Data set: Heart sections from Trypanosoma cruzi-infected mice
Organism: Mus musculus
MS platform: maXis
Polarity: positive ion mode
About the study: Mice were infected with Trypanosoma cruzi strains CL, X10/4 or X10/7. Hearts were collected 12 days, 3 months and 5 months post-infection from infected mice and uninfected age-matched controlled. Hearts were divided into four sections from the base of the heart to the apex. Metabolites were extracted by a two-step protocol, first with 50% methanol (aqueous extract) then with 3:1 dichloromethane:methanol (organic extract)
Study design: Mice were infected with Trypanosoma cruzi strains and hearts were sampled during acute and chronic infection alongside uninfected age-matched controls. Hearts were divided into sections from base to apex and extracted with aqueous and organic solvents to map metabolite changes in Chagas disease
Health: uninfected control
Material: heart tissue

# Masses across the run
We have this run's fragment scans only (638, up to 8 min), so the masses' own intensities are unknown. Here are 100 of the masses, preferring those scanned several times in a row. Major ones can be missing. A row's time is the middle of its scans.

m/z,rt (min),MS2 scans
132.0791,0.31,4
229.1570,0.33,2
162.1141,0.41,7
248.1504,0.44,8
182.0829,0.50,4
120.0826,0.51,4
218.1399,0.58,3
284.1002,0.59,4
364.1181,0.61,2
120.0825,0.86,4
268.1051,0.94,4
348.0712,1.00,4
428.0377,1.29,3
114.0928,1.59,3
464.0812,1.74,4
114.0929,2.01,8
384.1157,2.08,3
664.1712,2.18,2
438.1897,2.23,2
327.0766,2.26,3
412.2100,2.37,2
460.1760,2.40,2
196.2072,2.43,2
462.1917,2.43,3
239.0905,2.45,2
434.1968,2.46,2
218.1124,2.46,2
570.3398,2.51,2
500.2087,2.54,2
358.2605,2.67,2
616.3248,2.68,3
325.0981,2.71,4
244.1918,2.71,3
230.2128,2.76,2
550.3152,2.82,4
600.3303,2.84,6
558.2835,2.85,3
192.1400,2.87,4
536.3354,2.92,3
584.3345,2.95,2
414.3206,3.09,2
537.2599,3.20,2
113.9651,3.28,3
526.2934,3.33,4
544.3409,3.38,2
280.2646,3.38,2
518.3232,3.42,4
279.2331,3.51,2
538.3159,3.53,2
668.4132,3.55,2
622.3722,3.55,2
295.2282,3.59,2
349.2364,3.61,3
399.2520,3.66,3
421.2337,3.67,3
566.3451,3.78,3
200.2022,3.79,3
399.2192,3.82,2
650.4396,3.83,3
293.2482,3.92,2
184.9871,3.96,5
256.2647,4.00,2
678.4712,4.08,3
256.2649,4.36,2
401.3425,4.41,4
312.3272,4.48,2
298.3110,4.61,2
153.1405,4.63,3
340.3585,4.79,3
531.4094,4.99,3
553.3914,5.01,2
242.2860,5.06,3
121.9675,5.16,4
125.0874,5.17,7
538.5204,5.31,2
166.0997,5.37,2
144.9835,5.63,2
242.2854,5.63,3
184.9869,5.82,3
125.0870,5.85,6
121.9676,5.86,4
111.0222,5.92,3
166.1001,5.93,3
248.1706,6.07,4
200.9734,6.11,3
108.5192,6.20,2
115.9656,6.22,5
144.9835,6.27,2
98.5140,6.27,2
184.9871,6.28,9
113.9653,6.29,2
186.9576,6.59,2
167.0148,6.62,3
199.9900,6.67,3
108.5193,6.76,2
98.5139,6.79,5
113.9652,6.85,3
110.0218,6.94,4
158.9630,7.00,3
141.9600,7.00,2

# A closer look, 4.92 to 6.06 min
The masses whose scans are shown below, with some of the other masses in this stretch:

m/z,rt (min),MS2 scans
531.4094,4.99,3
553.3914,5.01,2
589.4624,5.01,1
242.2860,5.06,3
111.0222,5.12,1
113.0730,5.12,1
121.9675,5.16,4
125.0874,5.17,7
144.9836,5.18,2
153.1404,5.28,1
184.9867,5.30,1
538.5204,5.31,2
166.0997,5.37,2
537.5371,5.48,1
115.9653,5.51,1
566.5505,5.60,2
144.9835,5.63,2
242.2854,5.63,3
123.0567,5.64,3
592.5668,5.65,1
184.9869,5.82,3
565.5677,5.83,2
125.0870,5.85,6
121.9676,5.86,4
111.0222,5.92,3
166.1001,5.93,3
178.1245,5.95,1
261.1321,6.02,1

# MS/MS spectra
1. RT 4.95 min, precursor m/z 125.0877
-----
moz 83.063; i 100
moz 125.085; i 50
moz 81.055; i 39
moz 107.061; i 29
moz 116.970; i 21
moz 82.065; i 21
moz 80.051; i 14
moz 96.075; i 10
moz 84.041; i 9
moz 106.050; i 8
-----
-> Unknown.

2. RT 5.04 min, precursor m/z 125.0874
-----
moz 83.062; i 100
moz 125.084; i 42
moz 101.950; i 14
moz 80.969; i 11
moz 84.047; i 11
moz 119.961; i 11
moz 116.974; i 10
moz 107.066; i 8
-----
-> Fragments with one fitting formula: 84.047 C4H6NO+.

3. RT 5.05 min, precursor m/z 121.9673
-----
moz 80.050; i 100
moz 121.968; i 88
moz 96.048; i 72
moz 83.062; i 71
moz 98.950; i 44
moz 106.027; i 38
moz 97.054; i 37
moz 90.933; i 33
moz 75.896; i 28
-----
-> Likely inorganic or metal-containing ion. A better scan would help confirm this. (p = 0.73)

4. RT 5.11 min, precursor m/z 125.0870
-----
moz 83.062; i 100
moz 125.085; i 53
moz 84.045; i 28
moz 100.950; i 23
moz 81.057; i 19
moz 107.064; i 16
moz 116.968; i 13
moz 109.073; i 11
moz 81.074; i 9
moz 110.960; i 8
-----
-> Unassigned.

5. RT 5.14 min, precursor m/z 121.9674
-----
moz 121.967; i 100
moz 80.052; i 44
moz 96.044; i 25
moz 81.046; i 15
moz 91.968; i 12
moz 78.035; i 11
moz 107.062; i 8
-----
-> Likely inorganic or metal-containing ion. A better scan would help confirm this. (p = 0.64)

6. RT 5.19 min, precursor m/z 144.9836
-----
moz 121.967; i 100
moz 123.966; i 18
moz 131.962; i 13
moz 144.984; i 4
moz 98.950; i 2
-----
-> Likely inorganic or metal-containing ion. (p = 0.80)

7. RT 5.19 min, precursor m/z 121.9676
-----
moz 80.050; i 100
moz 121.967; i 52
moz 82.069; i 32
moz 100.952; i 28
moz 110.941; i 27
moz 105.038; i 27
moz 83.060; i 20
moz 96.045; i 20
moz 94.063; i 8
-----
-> Likely inorganic or metal-containing ion. A better scan would help confirm this. (p = 0.52)

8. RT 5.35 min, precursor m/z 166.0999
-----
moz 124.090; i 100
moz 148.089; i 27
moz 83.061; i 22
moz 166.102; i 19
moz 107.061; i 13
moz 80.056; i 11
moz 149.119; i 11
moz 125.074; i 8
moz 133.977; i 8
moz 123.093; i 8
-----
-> Likely formula C8H11N3O ([M+H]+, ion C8H12N3O+).

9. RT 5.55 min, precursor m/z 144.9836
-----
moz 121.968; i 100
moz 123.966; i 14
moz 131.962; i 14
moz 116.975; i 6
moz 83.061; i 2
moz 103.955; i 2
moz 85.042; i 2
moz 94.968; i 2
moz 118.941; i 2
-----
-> Likely inorganic or metal-containing ion. (p = 0.80)

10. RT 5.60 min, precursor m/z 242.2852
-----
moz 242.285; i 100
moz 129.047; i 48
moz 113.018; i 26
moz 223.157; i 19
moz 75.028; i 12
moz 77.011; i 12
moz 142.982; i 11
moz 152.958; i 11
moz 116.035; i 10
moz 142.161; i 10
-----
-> Ion formula probably C16H36N+. A better scan would help confirm this.

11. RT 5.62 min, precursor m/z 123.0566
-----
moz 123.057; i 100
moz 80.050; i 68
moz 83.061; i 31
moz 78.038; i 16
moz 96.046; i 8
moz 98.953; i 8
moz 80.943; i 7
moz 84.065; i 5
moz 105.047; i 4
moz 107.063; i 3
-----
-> [M+H]+ of C6H6N2O; best candidate, uncertain: Nicotinamide, NC(=O)c1cccnc1. (p = 0.58). Likely class: Pyridines and derivatives. A better scan would help confirm this.
Structure candidates, most likely first:
  Nicotinamide, NC(=O)c1cccnc1 as [M+H]+: 0.58
  Isonicotinamide, NC(=O)c1ccncc1 as [M+H]+: 0.11
  pyridin-1-ium-1-carboxamide, NC(=O)[n+]1ccccc1 as [M+H]+: 0.03
  none of these: 0.28
Fragment ions:
  80.050 C5H6N+ loss of HNCO
  96.046 C5H6NO+ loss of HCN
  123.057 C6H7N2O+ precursor

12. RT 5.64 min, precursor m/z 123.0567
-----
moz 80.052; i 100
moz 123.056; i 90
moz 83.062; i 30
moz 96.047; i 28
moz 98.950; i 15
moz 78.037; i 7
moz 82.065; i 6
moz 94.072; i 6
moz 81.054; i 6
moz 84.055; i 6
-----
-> Likely formula C6H6N2O ([M+H]+, ion C6H7N2O+). A better scan would help confirm this. (p = 0.82).
Structure candidates for C6H6N2O [M+H]+, most likely first:
  Nicotinamide, NC(=O)c1cccnc1: 0.27
  Isonicotinamide, NC(=O)c1ccncc1: 0.06
  4H-pyrrolo[1,2-e][1,2,5]oxadiazine, C1=NOc2cccn2C1: 0.04
  none of these: 0.63
Fragment ions:
  80.052 C5H6N+ loss of HNCO
  96.047 C5H6NO+ loss of HCN
  123.056 C6H7N2O+ precursor

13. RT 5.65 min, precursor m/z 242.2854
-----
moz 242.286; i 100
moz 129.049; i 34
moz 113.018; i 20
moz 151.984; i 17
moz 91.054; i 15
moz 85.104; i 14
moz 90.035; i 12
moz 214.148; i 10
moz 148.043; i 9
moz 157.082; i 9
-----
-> Ion formula probably C16H36N+. A better scan would help confirm this.

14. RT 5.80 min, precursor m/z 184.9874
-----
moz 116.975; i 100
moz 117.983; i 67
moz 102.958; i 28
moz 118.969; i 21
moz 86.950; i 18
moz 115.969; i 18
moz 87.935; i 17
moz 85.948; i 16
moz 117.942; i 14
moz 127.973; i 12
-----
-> Likely inorganic or metal-containing ion. A better scan would help confirm this. (p = 0.61)

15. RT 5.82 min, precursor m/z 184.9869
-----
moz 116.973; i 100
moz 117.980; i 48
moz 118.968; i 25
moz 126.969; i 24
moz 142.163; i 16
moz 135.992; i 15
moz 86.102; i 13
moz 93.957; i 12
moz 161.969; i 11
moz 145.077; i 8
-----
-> Likely inorganic or metal-containing ion. (p = 0.80)

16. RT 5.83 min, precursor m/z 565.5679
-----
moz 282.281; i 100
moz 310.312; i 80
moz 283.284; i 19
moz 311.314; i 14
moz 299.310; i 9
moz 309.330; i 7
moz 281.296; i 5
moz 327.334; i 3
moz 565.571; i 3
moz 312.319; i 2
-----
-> [M+H]+ of C36H72N2O2; probably N-[2-(hexadecanoylamino)ethyl]octadecanamide, CCCCCCCCCCCCCCCCCC(=O)NCCNC(=O)CCCCCCCCCCCCCCC or a near isomer. (p = 0.73). Likely class: Fatty Acyls.
Fragment ions:
  282.281 C18H36NO+
  299.310 C18H39N2O+
  309.330 C20H41N2+
  310.312 C20H40NO+
  565.571 C36H73N2O2+ precursor

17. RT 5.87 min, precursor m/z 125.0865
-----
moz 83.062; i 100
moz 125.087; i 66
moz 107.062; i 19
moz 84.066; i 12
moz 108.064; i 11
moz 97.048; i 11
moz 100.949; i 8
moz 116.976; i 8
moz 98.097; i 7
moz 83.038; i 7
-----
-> Not annotated.

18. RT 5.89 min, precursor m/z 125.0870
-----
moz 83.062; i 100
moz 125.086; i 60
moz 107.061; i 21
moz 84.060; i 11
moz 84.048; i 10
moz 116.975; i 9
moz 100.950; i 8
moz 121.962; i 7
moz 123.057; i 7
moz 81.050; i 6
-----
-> Unassigned.

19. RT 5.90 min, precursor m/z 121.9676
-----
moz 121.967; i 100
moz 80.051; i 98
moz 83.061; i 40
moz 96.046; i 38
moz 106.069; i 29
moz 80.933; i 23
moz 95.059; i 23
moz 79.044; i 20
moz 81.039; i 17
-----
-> No confident match or formula.

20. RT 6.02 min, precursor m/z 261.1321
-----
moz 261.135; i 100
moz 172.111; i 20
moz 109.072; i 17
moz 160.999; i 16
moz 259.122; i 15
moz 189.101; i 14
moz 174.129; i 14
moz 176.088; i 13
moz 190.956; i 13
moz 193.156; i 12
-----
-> No annotation.

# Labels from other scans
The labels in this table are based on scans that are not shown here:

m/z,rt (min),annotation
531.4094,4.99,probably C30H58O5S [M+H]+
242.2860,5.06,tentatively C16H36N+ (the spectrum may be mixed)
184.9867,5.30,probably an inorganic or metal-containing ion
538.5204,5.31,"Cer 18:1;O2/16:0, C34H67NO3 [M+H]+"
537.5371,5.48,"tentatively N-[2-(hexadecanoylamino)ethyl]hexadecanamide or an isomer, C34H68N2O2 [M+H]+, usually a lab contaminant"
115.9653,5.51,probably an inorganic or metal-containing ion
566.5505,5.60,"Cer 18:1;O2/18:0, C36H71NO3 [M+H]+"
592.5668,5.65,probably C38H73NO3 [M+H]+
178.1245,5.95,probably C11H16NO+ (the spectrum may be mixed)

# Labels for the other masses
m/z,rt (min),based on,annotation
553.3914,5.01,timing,probably [M+Na]+ of the molecule that gives 531.4094 (C30H58O5S)
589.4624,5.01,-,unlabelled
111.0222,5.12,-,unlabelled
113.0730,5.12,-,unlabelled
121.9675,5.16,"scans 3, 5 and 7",probably an inorganic or metal-containing ion
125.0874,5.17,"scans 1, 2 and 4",unlabelled
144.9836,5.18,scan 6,probably an inorganic or metal-containing ion
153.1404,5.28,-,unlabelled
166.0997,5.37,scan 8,probably C8H11N3O [M+H]+
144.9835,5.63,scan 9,probably an inorganic or metal-containing ion
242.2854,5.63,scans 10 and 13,tentatively C16H36N+
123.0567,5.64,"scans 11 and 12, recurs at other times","tentatively Nicotinamide, C6H6N2O [M+H]+ (perhaps background, or a peak's tail)"
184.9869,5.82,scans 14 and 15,probably an inorganic or metal-containing ion
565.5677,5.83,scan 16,"likely N-[2-(hexadecanoylamino)ethyl]octadecanamide or an isomer, C36H72N2O2 [M+H]+, usually a lab contaminant"
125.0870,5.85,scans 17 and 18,unlabelled
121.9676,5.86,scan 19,unlabelled
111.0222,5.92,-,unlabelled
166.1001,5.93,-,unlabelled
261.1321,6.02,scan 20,unlabelled

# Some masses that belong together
- At 4.99 min, 2 masses probably come from one molecule, C30H58O5S: 531.4094 [M+H]+ and 553.3914 [M+Na]+.